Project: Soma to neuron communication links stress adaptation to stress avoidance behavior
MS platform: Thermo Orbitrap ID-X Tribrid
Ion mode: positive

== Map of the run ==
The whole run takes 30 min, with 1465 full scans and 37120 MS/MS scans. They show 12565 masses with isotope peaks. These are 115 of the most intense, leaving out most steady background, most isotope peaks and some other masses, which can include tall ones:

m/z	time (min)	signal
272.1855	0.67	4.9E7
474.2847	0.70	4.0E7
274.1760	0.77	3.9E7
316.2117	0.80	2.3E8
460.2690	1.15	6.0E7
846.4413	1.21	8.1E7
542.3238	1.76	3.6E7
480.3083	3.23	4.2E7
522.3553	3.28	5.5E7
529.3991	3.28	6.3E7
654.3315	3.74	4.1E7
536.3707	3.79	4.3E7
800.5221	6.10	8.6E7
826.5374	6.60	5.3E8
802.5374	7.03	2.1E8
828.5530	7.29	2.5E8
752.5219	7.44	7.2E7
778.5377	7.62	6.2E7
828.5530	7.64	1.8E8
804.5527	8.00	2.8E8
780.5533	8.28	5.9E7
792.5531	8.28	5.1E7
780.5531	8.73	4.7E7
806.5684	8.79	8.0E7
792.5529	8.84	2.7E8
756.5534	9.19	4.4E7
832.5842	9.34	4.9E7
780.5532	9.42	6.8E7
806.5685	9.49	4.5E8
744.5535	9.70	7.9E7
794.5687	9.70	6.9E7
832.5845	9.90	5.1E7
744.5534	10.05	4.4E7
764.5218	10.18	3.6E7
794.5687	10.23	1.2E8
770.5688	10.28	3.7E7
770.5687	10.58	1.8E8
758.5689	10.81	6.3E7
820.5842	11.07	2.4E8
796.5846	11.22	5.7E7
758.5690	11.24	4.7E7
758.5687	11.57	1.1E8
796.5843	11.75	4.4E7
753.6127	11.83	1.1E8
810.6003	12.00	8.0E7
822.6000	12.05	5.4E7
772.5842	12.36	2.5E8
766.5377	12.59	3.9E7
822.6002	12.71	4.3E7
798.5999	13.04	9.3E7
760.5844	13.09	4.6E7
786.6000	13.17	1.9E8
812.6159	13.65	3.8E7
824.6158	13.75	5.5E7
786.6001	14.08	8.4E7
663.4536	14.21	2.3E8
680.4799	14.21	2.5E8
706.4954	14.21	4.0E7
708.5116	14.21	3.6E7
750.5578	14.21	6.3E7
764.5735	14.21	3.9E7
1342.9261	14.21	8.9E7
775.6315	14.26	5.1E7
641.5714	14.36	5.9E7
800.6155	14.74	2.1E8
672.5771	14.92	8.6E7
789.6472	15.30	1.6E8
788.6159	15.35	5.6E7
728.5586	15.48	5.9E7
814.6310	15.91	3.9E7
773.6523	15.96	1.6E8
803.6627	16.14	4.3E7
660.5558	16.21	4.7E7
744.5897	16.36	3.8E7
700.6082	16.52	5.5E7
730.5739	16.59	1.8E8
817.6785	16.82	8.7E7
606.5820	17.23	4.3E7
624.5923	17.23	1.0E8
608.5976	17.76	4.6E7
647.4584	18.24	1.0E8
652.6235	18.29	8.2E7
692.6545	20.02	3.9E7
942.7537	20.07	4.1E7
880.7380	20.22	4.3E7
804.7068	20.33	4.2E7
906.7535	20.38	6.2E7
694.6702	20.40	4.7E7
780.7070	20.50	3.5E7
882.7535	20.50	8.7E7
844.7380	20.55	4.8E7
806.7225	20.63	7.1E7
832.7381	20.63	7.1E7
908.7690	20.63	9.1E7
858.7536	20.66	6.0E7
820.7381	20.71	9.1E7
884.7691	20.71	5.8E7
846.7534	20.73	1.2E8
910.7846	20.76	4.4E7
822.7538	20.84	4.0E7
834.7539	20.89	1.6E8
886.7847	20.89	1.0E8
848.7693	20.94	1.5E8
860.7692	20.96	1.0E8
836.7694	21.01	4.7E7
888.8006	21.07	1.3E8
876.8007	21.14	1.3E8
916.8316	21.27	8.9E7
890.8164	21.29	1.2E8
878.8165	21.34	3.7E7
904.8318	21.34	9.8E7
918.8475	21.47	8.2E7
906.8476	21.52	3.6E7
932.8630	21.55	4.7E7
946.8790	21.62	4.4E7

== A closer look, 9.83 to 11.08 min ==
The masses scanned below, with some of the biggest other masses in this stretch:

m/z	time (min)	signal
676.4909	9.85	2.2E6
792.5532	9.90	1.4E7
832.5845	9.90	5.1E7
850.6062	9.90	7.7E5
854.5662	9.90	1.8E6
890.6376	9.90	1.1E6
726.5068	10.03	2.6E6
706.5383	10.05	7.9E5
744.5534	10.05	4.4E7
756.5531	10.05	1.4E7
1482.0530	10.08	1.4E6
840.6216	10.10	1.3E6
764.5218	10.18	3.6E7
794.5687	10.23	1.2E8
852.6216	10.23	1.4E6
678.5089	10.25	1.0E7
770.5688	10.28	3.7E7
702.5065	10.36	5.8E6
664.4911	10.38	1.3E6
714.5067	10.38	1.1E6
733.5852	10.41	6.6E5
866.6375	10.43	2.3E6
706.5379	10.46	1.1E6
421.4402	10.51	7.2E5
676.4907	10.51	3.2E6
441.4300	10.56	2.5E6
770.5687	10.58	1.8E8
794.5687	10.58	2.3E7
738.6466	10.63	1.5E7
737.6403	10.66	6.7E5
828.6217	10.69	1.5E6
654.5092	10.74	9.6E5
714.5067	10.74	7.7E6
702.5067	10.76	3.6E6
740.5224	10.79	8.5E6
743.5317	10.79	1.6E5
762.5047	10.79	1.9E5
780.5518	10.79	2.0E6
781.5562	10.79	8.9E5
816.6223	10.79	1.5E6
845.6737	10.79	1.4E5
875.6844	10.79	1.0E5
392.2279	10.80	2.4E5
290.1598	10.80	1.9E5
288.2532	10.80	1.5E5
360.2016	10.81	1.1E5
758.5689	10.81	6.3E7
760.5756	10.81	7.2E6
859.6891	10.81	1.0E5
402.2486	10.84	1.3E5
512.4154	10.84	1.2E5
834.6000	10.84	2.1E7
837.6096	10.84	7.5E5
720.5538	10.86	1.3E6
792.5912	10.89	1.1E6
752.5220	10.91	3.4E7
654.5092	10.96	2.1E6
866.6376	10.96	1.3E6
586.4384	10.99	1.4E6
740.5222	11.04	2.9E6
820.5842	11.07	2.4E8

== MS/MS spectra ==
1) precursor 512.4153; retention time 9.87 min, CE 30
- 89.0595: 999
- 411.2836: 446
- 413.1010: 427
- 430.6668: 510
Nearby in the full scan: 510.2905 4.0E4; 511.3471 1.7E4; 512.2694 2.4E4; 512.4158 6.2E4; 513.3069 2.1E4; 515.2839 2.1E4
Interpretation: Best ion formula, uncertain: C26H58NO8+. This scan alone may not settle the call.

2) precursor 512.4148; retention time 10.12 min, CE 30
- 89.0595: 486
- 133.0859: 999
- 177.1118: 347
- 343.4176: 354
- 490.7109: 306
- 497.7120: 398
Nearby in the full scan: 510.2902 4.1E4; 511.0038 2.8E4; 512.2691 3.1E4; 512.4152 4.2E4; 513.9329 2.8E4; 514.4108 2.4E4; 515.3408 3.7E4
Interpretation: Likely formula C26H54O8 ([M+NH4]+, ion C26H58NO8+). Class: Organooxygen compounds. This scan alone may not settle the call.
Fragment ions:
  177.1118 C8H17O4+
  133.0859 C6H13O3+
  89.0595 C4H9O2+
Structure candidates for C26H54O8 [M+NH4]+, most likely first:
  Dodecylheptaglycol, CCCCCCCCCCCCOCCOCCOCCOCCOCCOCCOCCO, p=0.41
  other, p=0.59

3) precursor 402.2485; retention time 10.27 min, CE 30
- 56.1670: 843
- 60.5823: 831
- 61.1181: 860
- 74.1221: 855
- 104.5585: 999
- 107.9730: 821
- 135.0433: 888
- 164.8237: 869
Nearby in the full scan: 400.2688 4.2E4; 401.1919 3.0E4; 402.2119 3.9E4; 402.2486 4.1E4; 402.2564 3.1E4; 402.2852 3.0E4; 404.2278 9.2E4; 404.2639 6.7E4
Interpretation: Best ion formula, uncertain: C20H36NO7+. Much of the strong signal is not assigned to this ion. The spectrum may be mixed.

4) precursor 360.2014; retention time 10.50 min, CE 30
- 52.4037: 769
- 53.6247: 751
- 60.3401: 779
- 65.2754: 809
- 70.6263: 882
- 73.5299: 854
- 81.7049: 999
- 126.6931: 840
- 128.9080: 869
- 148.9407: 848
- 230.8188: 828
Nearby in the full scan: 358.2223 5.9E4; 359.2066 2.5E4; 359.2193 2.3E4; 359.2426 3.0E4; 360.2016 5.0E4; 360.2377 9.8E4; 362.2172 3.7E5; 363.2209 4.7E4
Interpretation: Best ion formula, uncertain: C17H30NO7+. This ion alone may not settle the call. Much of the strong signal is not assigned to this ion. The spectrum may be mixed.

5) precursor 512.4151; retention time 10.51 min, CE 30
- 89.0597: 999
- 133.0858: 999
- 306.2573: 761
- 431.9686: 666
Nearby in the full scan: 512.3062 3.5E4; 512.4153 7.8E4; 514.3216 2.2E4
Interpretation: [M+NH4]+ of C26H54O8; a weak lead is Dodecylheptaglycol, CCCCCCCCCCCCOCCOCCOCCOCCOCCOCCOCCO or something close to it.
Fragment ions:
  133.0858 C6H13O3+
  89.0597 C4H9O2+
Structure candidates for C26H54O8 [M+NH4]+, most likely first:
  Dodecylheptaglycol, CCCCCCCCCCCCOCCOCCOCCOCCOCCOCCOCCO, p=0.37
  CCCCCCOCCOCCOCCOCCOCCOCCOCCOCCCCCC, p=0.09
  CCCCCCCOCCOCCOCCOCCOCCOCCOCCOCCCCC, p=0.07
  other, p=0.47

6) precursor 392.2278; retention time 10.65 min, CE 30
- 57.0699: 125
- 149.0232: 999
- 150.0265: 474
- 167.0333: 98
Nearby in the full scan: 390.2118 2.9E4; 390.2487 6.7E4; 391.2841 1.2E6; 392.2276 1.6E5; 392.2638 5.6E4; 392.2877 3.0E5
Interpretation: Best ion formula, uncertain: C18H34NO8+. The call may need more than this one scan. The spectrum may be mixed.
Fragment ions:
  167.0333 C8H7O4+
  149.0232 C8H5O3+
  57.0699 C4H9+

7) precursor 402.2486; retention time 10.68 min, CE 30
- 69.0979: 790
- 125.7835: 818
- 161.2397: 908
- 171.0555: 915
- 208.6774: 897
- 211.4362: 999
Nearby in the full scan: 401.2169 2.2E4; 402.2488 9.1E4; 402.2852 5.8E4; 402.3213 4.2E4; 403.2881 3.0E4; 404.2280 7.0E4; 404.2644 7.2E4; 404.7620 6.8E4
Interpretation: Best ion formula, uncertain: C20H36NO7+. This scan alone may not settle the call. Much of the strong signal is not assigned to this ion. The spectrum may be mixed.

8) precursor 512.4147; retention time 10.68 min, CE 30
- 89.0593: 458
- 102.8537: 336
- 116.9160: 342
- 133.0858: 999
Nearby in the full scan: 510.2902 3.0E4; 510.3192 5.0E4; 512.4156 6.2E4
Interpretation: [M+NH4]+ of C26H54O8; a weak lead is Dodecylheptaglycol, CCCCCCCCCCCCOCCOCCOCCOCCOCCOCCOCCO or something close to it.
Fragment ions:
  133.0858 C6H13O3+
  89.0593 C4H9O2+
Structure candidates for C26H54O8 [M+NH4]+, most likely first:
  Dodecylheptaglycol, CCCCCCCCCCCCOCCOCCOCCOCCOCCOCCOCCO, p=0.38
  CCCCCCOCCOCCOCCOCCOCCOCCOCCOCCCCCC, p=0.07
  CCCCCCCOCCOCCOCCOCCOCCOCCOCCOCCCCC, p=0.06
  other, p=0.49

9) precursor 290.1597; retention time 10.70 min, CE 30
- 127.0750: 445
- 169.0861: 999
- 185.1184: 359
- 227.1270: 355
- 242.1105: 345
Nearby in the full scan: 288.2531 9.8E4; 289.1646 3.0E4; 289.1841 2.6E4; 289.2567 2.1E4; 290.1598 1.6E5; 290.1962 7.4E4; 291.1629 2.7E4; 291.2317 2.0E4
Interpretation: Likely formula C13H20O6 ([M+NH4]+, ion C13H24NO6+). This scan alone may not settle the call.
Fragment ions:
  227.1270 C12H19O4+
  169.0861 C9H13O3+
  127.0750 C7H11O2+

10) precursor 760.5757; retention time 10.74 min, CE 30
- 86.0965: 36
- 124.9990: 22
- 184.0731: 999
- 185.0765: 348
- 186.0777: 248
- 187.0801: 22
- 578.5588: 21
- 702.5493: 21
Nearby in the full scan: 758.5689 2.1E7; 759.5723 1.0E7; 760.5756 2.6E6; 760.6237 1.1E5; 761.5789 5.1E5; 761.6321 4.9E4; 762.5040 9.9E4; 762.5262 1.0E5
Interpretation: Lipid PC 34:2 (C42H80NO8P, [M+H]+); chains and positions are not fixed. What was isolated is the M+2 isotope of that ion.

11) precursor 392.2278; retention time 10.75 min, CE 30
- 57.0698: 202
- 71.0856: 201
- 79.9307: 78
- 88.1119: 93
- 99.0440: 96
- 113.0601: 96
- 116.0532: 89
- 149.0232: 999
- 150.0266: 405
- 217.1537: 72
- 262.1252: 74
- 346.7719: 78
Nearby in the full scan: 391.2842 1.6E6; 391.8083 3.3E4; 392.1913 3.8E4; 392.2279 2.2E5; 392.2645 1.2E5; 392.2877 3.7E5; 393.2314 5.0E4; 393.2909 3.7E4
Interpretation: Best ion formula, uncertain: C18H34NO8+. The call may need more than this one scan. The spectrum may be mixed.
Fragment ions:
  149.0232 C8H5O3+
  113.0601 C6H9O2+
  99.0440 C5H7O2+
  88.1119 C5H14N+
  71.0856 C5H11+
  57.0698 C4H9+

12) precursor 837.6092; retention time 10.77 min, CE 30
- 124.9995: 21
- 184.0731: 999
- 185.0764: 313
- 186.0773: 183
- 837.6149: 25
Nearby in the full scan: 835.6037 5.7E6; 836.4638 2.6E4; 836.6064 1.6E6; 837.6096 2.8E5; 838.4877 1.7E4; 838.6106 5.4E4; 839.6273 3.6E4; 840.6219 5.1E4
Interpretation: Best ion formula, uncertain: C47H86N2O8P+. This ion alone may not settle the call.
Fragment ions:
  837.6149 C47H86N2O8P+ (precursor)
  184.0731 C5H15NO4P+

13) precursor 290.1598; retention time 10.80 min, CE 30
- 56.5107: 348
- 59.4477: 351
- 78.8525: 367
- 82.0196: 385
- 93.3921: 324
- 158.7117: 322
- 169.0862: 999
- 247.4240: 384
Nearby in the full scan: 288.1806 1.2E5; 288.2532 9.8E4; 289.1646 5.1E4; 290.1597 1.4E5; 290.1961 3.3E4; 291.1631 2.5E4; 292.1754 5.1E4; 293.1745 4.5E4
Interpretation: Composition C13H24NO6+; not identified further. This scan alone may not settle the call. Much of the strong signal is not assigned to this ion.

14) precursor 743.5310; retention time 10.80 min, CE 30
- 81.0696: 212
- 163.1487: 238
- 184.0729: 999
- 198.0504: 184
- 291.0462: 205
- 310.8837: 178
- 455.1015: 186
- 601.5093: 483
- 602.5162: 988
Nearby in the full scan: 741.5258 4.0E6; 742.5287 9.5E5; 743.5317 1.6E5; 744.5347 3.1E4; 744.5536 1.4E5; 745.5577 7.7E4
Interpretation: Best ion formula, uncertain: C40H76N2O8P+. This scan alone may not settle the call.
Fragment ions:
  184.0729 C5H15NO4P+
  163.1487 C12H19+
  81.0696 C6H9+

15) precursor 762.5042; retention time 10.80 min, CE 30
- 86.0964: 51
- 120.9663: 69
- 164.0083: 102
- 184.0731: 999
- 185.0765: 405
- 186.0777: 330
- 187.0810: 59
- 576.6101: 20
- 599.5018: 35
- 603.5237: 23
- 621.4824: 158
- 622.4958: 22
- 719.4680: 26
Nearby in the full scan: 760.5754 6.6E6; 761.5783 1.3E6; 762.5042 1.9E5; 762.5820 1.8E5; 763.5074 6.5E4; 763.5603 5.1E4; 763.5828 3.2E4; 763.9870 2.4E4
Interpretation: Best ion formula, uncertain: C41H74NNaO8P+. Class: Glycerophospholipids. The spectrum may be mixed.
Fragment ions:
  621.4824 C39H66NaO4+
  164.0083 C2H8NNaO4P+
  86.0964 C5H12N+

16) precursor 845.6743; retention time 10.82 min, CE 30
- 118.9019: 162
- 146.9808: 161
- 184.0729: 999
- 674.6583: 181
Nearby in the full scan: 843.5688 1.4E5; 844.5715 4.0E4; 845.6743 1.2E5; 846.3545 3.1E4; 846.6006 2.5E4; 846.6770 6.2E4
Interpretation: Best ion formula, uncertain: C47H94N2O8P+.
Fragment ions:
  184.0729 C5H15NO4P+

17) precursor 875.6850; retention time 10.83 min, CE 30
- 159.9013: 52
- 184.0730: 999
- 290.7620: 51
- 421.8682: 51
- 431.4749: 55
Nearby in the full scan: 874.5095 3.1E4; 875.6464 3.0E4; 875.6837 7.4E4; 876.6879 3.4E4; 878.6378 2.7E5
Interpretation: Likely the lipid PC 40:2;O (C48H92NO9P, [M+NH4]+).
Fragment ions:
  184.0730 C5H15NO4P+

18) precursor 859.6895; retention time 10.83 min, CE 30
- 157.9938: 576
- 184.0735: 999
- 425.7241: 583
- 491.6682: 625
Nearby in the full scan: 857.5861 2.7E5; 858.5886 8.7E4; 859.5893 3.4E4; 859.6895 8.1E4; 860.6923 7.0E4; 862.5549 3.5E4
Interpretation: Likely formula C48H92NO8P ([M+NH4]+, ion C48H96N2O8P+).

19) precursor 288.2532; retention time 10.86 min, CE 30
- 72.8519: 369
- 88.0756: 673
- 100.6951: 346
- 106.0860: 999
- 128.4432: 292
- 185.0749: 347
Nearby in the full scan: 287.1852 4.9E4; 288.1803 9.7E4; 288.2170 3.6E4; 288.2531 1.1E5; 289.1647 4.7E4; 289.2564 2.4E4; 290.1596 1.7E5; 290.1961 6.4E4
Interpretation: [M+H]+ of C16H33NO3; a weak lead is Lauryl diethanolamide, CCCCCCCCCCCC(=O)N(CCO)CCO or something close to it. The spectrum may be mixed.
Fragment ions:
  106.0860 C4H12NO2+
  88.0756 C4H10NO+
Structure candidates for C16H33NO3 [M+H]+, most likely first:
  Lauryl diethanolamide, CCCCCCCCCCCC(=O)N(CCO)CCO, p=0.49
  other, p=0.51

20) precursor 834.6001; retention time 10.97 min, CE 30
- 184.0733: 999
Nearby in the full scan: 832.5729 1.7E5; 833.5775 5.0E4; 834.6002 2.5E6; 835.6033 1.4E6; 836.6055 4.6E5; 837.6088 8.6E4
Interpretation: Lipid PC 40:6 (C48H84NO8P, [M+H]+); chains and positions are not fixed.
Fragment ions:
  184.0733 C5H15NO4P+

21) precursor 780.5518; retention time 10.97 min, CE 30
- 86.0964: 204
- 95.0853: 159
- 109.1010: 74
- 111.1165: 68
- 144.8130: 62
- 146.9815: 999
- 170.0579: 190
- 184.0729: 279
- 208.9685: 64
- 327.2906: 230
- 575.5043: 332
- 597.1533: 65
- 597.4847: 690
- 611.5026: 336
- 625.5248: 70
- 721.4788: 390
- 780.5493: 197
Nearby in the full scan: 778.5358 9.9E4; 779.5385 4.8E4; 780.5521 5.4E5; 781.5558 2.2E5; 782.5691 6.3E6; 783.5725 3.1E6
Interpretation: Likely formula C42H80NO8P ([M+Na]+, ion C42H80NNaO8P+). Class: Glycerophospholipids.
Fragment ions:
  780.5493 C42H80NNaO8P+ (precursor)
  611.5026 C40H67O4+
  575.5043 C40H65NO+•
  327.2906 C23H37N+•
  146.9815 C2H5NaO4P+
  111.1165 C8H15+
  109.1010 C8H13+
  95.0853 C7H11+
  86.0964 C5H12N+

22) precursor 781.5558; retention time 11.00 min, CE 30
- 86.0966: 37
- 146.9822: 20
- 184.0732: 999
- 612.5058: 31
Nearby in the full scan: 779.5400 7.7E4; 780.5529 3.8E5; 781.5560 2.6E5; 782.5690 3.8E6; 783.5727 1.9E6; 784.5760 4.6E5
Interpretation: [M+H]+ of C44H78NO8P; a weak lead is PE-NMe2(15:0/22:5(7Z,10Z,13Z,16Z,19Z)), CCC=CCC=CCC=CCC=CCC=CCCCCCC(=O)OC(COC(=O)CCCCCCCCCCCCCC)COP(=O)(O)OCCN(C)C or something close to it. Class: Glycerophospholipids. What was isolated is the M+1 isotope of that ion.

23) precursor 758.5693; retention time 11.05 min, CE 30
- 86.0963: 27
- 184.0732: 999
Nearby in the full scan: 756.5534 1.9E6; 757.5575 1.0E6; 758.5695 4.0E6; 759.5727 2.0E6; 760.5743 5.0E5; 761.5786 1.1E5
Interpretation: Fragments are those of a phosphatidylcholine. Mass fits PC 34:2, C42H80NO8P, as [M+H]+. Only the total of carbons and double bonds is known.
Fragment ions:
  184.0732 C5H15NO4P+

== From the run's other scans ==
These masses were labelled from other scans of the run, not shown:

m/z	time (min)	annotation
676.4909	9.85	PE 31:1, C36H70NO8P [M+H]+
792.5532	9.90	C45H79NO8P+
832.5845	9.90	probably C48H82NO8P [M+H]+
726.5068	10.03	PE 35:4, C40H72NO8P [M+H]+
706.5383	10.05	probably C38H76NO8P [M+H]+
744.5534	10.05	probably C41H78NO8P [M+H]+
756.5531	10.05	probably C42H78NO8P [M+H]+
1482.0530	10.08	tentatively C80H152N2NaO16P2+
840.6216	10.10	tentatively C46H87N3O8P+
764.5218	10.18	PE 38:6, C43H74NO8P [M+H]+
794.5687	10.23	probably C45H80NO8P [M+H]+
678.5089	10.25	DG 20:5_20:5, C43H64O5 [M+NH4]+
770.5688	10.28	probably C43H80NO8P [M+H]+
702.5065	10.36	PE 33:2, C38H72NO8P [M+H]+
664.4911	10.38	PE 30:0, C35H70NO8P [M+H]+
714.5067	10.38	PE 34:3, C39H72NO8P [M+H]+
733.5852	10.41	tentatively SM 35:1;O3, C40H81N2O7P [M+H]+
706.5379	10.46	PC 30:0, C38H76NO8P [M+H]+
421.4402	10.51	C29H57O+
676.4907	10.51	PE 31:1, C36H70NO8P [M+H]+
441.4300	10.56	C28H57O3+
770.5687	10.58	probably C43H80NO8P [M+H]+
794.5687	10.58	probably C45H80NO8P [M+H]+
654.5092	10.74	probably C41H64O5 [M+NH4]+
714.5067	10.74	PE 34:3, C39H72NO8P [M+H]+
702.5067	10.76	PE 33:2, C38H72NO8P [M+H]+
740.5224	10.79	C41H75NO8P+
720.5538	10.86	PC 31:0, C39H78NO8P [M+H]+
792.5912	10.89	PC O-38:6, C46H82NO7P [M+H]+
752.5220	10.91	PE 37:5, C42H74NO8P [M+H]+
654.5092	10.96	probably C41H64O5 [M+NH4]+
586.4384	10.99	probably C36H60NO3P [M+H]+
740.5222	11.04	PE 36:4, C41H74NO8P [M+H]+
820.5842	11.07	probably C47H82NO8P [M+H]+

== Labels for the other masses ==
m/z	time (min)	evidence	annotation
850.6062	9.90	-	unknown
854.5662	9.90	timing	probably [M+Na]+ of the molecule that gives 832.5845 (C48H82NO8P)
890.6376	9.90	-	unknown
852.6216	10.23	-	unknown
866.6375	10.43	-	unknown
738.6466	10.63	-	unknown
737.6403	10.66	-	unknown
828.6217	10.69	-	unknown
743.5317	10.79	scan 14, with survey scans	probably an isotope peak of 740.5224, and not the ion that its scan alone suggests
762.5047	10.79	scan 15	tentatively C41H74NNaO8P+ (the spectrum may be mixed)
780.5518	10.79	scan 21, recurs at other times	probably C42H80NO8P [M+Na]+ (perhaps background, or a peak's tail)
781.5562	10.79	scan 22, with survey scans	probably an isotope peak of 780.5518
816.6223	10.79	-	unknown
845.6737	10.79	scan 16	tentatively C47H94N2O8P+
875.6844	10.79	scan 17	likely PC 40:2;O, C48H92NO9P [M+NH4]+
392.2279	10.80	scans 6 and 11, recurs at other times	tentatively C18H34NO8+ (the spectrum may be mixed) (perhaps background, or a peak's tail)
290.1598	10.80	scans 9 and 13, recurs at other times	probably C13H20O6 [M+NH4]+ (perhaps background, or a peak's tail)
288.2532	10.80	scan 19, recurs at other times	tentatively Lauryl diethanolamide or an isomer, C16H33NO3 [M+H]+ (the spectrum may be mixed), usually a lab contaminant (perhaps background, or a peak's tail)
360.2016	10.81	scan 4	tentatively C17H30NO7+ (the spectrum may be mixed)
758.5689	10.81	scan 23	PC 34:2, C42H80NO8P [M+H]+
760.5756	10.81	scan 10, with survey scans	probably an isotope peak of 758.5689
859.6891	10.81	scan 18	probably C48H92NO8P [M+NH4]+
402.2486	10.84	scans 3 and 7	tentatively C20H36NO7+ (the spectrum may be mixed)
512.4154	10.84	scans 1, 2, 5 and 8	tentatively Dodecylheptaglycol or an isomer, C26H54O8 [M+NH4]+, usually a lab contaminant
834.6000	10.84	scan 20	PC 40:6, C48H84NO8P [M+H]+
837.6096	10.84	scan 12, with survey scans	probably an isotope peak of 834.6000, and not the ion that its scan alone suggests
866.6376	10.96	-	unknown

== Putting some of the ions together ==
- At 9.90 min, 2 masses probably come from one molecule, C48H82NO8P: 832.5845 [M+H]+ and 854.5662 [M+Na]+.